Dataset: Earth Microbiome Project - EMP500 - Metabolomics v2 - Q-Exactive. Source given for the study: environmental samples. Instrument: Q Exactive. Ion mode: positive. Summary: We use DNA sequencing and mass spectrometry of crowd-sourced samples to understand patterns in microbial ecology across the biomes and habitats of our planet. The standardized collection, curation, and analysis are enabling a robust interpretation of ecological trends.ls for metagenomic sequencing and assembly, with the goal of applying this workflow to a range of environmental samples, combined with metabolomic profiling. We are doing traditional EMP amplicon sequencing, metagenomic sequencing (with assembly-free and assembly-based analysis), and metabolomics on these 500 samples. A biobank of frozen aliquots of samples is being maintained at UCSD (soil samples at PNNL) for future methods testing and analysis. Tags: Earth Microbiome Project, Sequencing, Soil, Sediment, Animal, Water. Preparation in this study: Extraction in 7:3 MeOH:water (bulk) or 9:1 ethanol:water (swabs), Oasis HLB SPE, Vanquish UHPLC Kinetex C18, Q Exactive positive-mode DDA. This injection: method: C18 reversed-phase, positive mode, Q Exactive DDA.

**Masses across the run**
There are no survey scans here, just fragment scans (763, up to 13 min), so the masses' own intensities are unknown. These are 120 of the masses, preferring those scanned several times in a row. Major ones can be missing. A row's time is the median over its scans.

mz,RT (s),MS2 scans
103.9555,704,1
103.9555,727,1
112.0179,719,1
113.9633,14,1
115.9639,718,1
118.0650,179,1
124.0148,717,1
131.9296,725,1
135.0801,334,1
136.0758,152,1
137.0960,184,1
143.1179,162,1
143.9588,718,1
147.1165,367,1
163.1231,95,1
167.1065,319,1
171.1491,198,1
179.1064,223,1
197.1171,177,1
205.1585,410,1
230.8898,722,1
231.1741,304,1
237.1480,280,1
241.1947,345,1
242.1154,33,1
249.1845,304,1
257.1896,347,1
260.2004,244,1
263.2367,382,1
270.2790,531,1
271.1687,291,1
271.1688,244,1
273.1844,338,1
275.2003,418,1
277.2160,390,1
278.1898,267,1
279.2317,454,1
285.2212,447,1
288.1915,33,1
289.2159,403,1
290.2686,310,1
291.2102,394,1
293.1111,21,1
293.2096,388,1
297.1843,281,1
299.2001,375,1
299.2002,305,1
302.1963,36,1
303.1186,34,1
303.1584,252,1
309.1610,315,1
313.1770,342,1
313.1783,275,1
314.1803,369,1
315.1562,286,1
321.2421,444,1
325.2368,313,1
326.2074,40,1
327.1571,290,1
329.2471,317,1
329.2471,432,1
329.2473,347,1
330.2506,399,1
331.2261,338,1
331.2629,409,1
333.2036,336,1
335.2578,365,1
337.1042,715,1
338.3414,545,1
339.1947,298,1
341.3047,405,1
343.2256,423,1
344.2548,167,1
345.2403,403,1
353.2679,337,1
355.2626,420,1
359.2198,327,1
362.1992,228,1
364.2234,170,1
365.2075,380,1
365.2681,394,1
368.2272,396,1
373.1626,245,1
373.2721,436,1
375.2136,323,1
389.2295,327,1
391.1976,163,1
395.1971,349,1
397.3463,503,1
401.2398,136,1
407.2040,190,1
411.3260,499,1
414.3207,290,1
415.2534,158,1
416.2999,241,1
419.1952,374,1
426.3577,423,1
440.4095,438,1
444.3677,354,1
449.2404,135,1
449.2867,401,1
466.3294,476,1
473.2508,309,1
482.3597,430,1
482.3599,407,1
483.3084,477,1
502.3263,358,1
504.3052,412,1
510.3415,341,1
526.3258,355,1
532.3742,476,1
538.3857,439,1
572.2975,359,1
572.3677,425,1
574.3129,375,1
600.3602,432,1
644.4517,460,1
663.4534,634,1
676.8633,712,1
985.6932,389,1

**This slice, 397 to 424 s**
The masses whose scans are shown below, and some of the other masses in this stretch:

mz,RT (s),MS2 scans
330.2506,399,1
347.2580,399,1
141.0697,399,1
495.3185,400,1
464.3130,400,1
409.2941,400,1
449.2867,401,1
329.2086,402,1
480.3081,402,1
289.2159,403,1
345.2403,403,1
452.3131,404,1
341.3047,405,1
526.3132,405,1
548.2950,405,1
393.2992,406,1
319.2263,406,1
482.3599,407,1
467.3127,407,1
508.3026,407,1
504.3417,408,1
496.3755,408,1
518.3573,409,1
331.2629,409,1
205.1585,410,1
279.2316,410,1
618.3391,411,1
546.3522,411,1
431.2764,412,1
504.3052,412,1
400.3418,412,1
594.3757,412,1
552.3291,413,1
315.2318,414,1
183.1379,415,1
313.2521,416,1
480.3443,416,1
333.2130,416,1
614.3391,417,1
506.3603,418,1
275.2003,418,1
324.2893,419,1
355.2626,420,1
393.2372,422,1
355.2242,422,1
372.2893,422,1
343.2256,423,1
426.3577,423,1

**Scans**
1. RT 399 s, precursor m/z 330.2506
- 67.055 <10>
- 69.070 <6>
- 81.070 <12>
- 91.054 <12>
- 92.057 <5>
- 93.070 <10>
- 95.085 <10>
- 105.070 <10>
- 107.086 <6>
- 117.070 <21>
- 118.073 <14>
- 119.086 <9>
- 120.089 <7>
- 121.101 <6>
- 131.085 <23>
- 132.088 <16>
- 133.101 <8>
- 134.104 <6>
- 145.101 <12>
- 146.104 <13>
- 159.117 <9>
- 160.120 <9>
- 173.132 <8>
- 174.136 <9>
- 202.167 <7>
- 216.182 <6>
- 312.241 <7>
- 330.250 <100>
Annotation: Composition C22H33O2+; not identified further. What was isolated is the M+1 isotope of that ion.

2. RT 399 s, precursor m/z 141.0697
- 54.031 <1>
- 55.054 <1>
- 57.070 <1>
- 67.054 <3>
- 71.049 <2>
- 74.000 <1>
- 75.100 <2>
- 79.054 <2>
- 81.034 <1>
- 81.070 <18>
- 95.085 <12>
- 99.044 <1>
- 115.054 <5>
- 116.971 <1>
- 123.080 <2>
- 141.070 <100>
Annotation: Ion formula probably C11H9+.

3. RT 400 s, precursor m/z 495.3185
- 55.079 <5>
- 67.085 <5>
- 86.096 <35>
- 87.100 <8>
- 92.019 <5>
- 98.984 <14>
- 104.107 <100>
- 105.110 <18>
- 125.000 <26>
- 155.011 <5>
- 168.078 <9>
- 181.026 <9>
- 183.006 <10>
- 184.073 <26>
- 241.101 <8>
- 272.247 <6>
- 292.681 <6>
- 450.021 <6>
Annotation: Small ions: 104.107 C5H14NO+, 86.096 C5H12N+. Tentative formulas, best first: C23H48N2O7P+ 0.32; C28H44N2NaO4+ 0.16.

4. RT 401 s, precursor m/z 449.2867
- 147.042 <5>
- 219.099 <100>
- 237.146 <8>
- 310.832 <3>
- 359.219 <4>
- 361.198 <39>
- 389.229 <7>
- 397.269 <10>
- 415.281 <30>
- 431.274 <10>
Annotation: Ion formula probably C24H42NaO6+. Another ion of the same compound would help confirm this.
Peak formulas, by exact mass:
  147.042: C7H8NaO2+
  219.099: C11H16NaO3+
  237.146: C12H22NaO3+
  359.219: C20H32NaO4+ (loss of C4H10O2)
  361.198: C19H30NaO5+ (loss of C5H12O)
  389.229: C21H34NaO5+ (loss of C3H8O)

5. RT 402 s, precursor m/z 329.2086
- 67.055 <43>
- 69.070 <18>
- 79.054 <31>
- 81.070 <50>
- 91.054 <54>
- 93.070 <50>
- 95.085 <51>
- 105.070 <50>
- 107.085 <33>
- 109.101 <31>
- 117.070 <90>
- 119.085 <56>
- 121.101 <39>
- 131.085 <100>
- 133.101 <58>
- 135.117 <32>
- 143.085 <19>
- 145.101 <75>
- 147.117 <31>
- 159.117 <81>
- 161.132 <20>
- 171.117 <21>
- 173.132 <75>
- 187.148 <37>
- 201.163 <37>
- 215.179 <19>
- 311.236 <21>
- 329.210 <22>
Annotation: Likely formula C19H30O3 ([M+Na]+, ion C19H30NaO3+).
Peak formulas, by exact mass:
  67.055: C5H7+
  69.070: C5H9+
  79.054: C6H7+
  81.070: C6H9+
  91.054: C7H7+
  93.070: C7H9+
  95.085: C7H11+
  105.070: C8H9+
  107.085: C8H11+
  109.101: C8H13+
  117.070: C9H9+
  119.085: C9H11+
  121.101: C9H13+
  131.085: C10H11+
  133.101: C10H13+
  135.117: C10H15+
  143.085: C11H11+
  145.101: C11H13+
  147.117: C11H15+
  159.117: C12H15+
  161.132: C12H17+
  171.117: C13H15+
  173.132: C13H17+
  187.148: C14H19+
  201.163: C15H21+
  215.179: C16H23+
  329.210: C19H30NaO3+ (precursor)
Structure candidates for C19H30O3 [M+Na]+, most likely first:
  0.34 CC12CC(O)C3C(CCC4CC(O)CCC43C)C1CCC2=O
  0.06 CC12CCC3C(CC(O)C4CC(O)CCC43C)C1CCC2=O
  0.60 none of these

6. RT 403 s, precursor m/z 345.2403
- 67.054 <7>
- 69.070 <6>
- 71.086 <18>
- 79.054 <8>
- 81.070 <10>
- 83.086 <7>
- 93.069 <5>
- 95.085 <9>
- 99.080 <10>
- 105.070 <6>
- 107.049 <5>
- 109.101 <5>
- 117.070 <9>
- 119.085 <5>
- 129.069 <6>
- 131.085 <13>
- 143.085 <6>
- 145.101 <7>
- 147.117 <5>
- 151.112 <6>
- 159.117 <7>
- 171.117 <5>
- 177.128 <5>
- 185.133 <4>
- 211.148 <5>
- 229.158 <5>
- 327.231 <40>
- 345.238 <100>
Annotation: Neutral losses: H2O to 327.231. Small ions: 171.117 C13H15+, 151.112 C10H15O+, 147.117 C11H15+, 145.101 C11H13+, 143.085 C11H11+, 131.085 C10H11+, 129.069 C10H9+, 119.085 C9H11+, 117.070 C9H9+, 109.101 C8H13+, 107.049 C7H7O+, 105.070 C8H9+, 99.080 C6H11O+, 95.085 C7H11+, 93.069 C7H9+, 83.086 C6H11+, 81.070 C6H9+, 79.054 C6H7+, 71.086 C5H11+, 69.070 C5H9+, 67.054 C5H7+.

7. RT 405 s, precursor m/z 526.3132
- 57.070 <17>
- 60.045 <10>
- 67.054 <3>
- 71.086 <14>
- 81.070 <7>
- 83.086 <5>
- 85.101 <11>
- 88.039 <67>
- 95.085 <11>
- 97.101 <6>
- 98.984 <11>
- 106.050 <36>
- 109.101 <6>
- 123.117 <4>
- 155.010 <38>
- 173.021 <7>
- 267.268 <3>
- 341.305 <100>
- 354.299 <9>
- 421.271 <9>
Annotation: Tentatively the lipid LPS 18:0 (C24H48NO9P, [M+H]+).
Peak formulas, by exact mass:
  57.070: C4H9+
  60.045: C2H6NO+
  71.086: C5H11+
  81.070: C6H9+
  83.086: C6H11+
  85.101: C6H13+
  88.039: C3H6NO2+
  95.085: C7H11+
  97.101: C7H13+
  98.984: H4O4P+
  106.050: C3H8NO3+
  109.101: C8H13+
  155.010: C3H8O5P+
  173.021: C3H10O6P+
  341.305: C21H41O3+
  354.299: C21H40NO3+
  421.271: C21H42O6P+

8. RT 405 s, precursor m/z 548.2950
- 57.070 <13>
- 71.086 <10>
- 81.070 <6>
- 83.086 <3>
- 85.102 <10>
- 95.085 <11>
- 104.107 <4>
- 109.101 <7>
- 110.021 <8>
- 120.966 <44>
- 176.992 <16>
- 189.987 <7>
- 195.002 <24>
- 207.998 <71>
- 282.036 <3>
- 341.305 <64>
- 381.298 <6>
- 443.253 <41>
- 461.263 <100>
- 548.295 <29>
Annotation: Elutes with scan 7, and together they fit one molecule, C24H48NO9P, as [M+H]+ there and [M+Na]+ here. Tentatively the lipid LPS 18:0 (C24H48NO9P, [M+Na]+).
Peak formulas, by exact mass:
  57.070: C4H9+
  71.086: C5H11+
  81.070: C6H9+
  85.102: C6H13+
  95.085: C7H11+
  109.101: C8H13+
  110.021: C3H5NNaO2+
  176.992: C3H7NaO5P+
  189.987: C3H6NNaO5P+
  195.002: C3H9NaO6P+
  207.998: C3H8NNaO6P+
  341.305: C21H41O3+
  381.298: C21H42NaO4+
  443.253: C21H41NaO6P+
  461.263: C21H43NaO7P+ (loss of C3H5NO2)
  548.295: C24H48NNaO9P+ (precursor)

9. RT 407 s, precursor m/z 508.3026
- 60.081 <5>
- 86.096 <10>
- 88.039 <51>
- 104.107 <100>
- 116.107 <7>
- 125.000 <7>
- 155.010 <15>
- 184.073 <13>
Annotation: Ion formula probably C24H47NO8P+. Likely class: Glycerophospholipids. This scan alone may not settle the call.
Peak formulas, by exact mass:
  60.081: C3H10N+
  86.096: C5H12N+
  88.039: C3H6NO2+
  104.107: C5H14NO+
  116.107: C6H14NO+
  125.000: C2H6O4P+
  155.010: C3H8O5P+
  184.073: C5H15NO4P+

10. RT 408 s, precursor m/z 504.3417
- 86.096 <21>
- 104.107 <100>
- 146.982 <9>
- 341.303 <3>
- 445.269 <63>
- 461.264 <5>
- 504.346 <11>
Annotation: Tentatively the lipid LPC O-16:0 (C24H52NO6P, [M+Na]+).
Peak formulas, by exact mass:
  86.096: C5H12N+
  104.107: C5H14NO+
  146.982: C2H5NaO4P+
  445.269: C21H43NaO6P+ (loss of C3H9N)
  504.346: C24H52NNaO6P+ (precursor)

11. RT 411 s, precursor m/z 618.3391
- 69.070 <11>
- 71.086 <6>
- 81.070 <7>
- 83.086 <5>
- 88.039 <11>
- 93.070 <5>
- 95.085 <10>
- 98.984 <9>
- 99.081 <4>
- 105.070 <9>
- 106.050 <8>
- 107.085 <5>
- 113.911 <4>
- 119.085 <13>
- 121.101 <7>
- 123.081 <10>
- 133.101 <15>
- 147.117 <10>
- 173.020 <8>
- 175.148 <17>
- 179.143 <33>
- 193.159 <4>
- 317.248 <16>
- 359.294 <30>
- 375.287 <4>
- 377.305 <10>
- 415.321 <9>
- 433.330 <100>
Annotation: phosphatidylserine; PS 24:3; C30H52NO10P; [M+H]+. Sum composition; the individual chains are not resolved.
Peak formulas, by exact mass:
  69.070: C5H9+
  71.086: C5H11+
  81.070: C6H9+
  83.086: C6H11+
  88.039: C3H6NO2+
  93.070: C7H9+
  95.085: C7H11+
  98.984: H4O4P+
  99.081: C6H11O+
  105.070: C8H9+
  106.050: C3H8NO3+
  107.085: C8H11+
  119.085: C9H11+
  121.101: C9H13+
  123.081: C8H11O+
  133.101: C10H13+
  147.117: C11H15+
  173.020: C3H10O6P+
  175.148: C13H19+
  179.143: C12H19O+
  193.159: C13H21O+
  317.248: C21H33O2+
  359.294: C24H39O2+
  377.305: C24H41O3+
  415.321: C27H43O3+
  433.330: C27H45O4+

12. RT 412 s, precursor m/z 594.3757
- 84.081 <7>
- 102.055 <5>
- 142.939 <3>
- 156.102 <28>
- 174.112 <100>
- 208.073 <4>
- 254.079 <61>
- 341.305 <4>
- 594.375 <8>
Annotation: Tentative formulas, best first: C29H57NO9P+ 0.78; C34H53NNaO6+ 0.10. The first would be C29H56NO9P as [M+H]+. If C29H57NO9P+: peaks explained: 341.305 C21H41O3+, 254.079 C8H17NO6P+, 208.073 C7H15NO4P+, 174.112 C8H16NO3+, 156.102 C8H14NO2+, 102.055 C4H8NO2+, 84.081 C5H10N+.

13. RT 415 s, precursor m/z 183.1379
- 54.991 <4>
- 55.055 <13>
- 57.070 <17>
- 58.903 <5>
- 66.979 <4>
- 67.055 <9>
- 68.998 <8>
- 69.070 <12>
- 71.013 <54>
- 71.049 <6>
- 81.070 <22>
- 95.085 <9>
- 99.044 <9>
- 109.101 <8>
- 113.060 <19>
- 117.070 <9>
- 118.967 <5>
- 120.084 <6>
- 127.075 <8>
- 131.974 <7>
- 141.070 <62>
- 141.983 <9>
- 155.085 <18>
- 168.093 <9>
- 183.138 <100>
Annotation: Composition C11H19O2+; not identified further.
Peak formulas, by exact mass:
  55.055: C4H7+
  57.070: C4H9+
  67.055: C5H7+
  68.998: C3HO2+
  69.070: C5H9+
  71.013: C3H3O2+
  71.049: C4H7O+
  81.070: C6H9+
  95.085: C7H11+ (loss of C4H8O2)
  99.044: C5H7O2+ (loss of C6H12)
  109.101: C8H13+ (loss of C3H6O2)
  113.060: C6H9O2+ (loss of C5H10)
  117.070: C9H9+
  127.075: C7H11O2+ (loss of C4H8)
  183.138: C11H19O2+ (precursor)

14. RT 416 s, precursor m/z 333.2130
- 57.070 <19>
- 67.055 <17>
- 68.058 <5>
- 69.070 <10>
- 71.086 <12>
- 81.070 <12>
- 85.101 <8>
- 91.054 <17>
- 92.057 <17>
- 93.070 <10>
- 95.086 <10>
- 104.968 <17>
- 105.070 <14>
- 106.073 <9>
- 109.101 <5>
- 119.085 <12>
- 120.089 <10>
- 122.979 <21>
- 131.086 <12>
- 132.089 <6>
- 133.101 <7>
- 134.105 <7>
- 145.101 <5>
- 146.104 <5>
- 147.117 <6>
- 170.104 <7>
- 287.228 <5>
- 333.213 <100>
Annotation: Small ions: 133.101 C10H13+, 131.086 C10H11+, 119.085 C9H11+, 109.101 C8H13+, 105.070 C8H9+, 95.086 C7H11+, 93.070 C7H9+, 91.054 C7H7+, 85.101 C6H13+, 81.070 C6H9+, 71.086 C5H11+, 69.070 C5H9+, 67.055 C5H7+, 57.070 C4H9+.

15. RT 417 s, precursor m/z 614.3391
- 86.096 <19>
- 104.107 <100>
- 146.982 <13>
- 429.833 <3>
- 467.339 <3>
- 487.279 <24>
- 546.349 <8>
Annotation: Small ions: 104.107 C5H14NO+, 86.096 C5H12N+.

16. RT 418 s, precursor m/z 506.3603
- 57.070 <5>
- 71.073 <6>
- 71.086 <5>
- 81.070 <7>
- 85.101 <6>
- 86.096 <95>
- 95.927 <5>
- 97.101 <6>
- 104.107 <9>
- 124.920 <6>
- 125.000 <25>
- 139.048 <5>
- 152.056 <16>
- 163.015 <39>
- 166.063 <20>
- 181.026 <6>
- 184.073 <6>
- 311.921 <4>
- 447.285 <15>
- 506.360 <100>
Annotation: Composition C26H53NO6P+; not identified further.
Peak formulas, by exact mass:
  57.070: C4H9+
  71.086: C5H11+
  81.070: C6H9+
  85.101: C6H13+
  86.096: C5H12N+
  97.101: C7H13+
  104.107: C5H14NO+
  125.000: C2H6O4P+
  163.015: C5H8O4P+
  166.063: C5H13NO3P+
  181.026: C5H10O5P+
  184.073: C5H15NO4P+
  447.285: C23H44O6P+ (loss of C3H9N)
  506.360: C26H53NO6P+ (precursor)

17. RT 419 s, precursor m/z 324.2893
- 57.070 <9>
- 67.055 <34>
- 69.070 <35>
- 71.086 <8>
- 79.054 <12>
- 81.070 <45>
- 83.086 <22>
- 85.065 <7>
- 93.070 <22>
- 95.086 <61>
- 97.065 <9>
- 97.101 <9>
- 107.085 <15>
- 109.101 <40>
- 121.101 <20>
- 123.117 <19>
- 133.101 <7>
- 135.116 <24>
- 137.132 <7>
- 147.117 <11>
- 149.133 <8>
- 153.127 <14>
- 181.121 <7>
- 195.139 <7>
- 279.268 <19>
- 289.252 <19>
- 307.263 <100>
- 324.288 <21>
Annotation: Likely formula C20H34O2 ([M+NH4]+, ion C20H38NO2+).
Peak formulas, by exact mass:
  57.070: C4H9+
  67.055: C5H7+
  69.070: C5H9+
  71.086: C5H11+
  79.054: C6H7+
  81.070: C6H9+
  83.086: C6H11+
  85.065: C5H9O+
  93.070: C7H9+
  95.086: C7H11+
  97.065: C6H9O+
  97.101: C7H13+
  107.085: C8H11+
  109.101: C8H13+
  121.101: C9H13+
  123.117: C9H15+
  133.101: C10H13+
  135.116: C10H15+
  137.132: C10H17+
  147.117: C11H15+
  149.133: C11H17+
  153.127: C10H17O+
  181.121: C11H17O2+
  195.139: C12H19O2+
  279.268: C19H35O+ (loss of CH3NO)
  289.252: C20H33O+ (loss of H2O + NH3)
  307.263: C20H35O2+ (loss of NH3)
  324.288: C20H38NO2+ (precursor)

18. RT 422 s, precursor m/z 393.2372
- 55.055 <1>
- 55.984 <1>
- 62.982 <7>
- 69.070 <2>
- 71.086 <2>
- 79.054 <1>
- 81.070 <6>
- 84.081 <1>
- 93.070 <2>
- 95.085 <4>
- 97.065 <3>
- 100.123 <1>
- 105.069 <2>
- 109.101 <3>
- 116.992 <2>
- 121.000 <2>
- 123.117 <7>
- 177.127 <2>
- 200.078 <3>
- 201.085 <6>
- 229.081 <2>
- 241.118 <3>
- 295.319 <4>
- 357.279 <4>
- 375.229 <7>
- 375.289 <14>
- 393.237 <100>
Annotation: Small ions: 123.117 C9H15+, 109.101 C8H13+, 105.069 C8H9+, 97.065 C6H9O+, 95.085 C7H11+, 93.070 C7H9+, 84.081 C5H10N+, 81.070 C6H9+, 79.054 C6H7+, 71.086 C5H11+, 69.070 C5H9+, 55.055 C4H7+.

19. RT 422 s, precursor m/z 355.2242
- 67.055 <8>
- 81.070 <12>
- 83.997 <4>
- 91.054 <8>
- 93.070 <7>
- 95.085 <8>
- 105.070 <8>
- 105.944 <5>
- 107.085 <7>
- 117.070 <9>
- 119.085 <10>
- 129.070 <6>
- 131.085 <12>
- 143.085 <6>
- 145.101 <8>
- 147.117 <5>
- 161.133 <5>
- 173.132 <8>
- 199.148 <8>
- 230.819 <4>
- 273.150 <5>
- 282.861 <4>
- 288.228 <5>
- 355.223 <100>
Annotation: Tentatively the lipid FA 20:5;O methyl ester (C21H32O3, [M+Na]+).
Peak formulas, by exact mass:
  67.055: C5H7+
  81.070: C6H9+
  91.054: C7H7+
  93.070: C7H9+
  95.085: C7H11+
  105.070: C8H9+
  107.085: C8H11+
  117.070: C9H9+
  119.085: C9H11+
  129.070: C10H9+
  131.085: C10H11+
  143.085: C11H11+
  145.101: C11H13+
  147.117: C11H15+
  161.133: C12H17+
  173.132: C13H17+
  199.148: C15H19+
  355.223: C21H32NaO3+ (precursor)

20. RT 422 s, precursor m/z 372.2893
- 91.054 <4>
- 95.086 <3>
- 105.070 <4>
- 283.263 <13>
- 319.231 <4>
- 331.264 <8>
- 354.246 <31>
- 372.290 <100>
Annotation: Ion formula probably C24H38NO2+. This scan alone may not settle the call.

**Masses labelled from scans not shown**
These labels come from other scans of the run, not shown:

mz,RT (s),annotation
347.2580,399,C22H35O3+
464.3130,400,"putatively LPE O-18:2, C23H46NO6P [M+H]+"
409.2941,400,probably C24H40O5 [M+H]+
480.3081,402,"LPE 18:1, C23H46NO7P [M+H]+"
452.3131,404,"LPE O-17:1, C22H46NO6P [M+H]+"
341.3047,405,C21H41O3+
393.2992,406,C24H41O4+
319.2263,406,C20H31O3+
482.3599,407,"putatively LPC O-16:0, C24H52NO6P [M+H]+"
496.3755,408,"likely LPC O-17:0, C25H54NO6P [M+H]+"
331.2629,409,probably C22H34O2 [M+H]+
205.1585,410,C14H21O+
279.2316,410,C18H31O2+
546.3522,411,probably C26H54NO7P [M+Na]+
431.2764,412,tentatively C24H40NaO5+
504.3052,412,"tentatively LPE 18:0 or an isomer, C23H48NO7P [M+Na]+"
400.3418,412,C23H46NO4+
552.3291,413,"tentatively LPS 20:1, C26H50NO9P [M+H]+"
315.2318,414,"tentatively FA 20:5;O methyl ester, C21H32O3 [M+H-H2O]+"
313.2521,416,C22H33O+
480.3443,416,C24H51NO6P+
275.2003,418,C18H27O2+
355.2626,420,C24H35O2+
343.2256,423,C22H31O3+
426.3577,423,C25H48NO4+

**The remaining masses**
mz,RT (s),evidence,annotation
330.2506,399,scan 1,perhaps an isotope peak of C22H33O2+
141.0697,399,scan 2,tentatively C11H9+
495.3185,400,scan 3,unlabelled
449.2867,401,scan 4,tentatively C24H42NaO6+
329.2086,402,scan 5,probably C19H30O3 [M+Na]+
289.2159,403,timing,probably [M+H-H2O]+ of the molecule that gives 329.2086 (C19H30O3)
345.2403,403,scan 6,unlabelled
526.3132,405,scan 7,"tentatively LPS 18:0, C24H48NO9P [M+H]+"
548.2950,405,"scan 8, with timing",probably [M+Na]+ of the molecule that gives 526.3132 (tentatively LPS 18:0)
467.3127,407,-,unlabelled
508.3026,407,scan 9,tentatively C24H47NO8P+
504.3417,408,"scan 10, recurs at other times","tentatively LPC O-16:0, C24H52NO6P [M+Na]+ (perhaps background, or a peak's tail)"
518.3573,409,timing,probably [M+Na]+ of the molecule that gives 496.3755 (likely LPC O-17:0)
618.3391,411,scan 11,"PS 24:3, C30H52NO10P [M+H]+"
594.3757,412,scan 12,unlabelled
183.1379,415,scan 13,C11H19O2+
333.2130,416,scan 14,unlabelled
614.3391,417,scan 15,unlabelled
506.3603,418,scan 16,C26H53NO6P+
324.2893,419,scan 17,probably C20H34O2 [M+NH4]+
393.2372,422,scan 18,unlabelled
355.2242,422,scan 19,"tentatively FA 20:5;O methyl ester, C21H32O3 [M+Na]+"
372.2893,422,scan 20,tentatively C24H38NO2+

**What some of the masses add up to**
- At 402 s, 2 masses probably come from one molecule, C19H30O3: 329.2086 [M+Na]+ and 289.2159 [M+H-H2O]+.
- At 405 s, 2 masses probably come from one molecule, tentatively LPS 18:0 (C24H48NO9P): 526.3132 [M+H]+ and 548.2950 [M+Na]+.
- At 408 s, 2 masses probably come from one molecule, likely LPC O-17:0 (C25H54NO6P): 496.3755 [M+H]+ and 518.3573 [M+Na]+.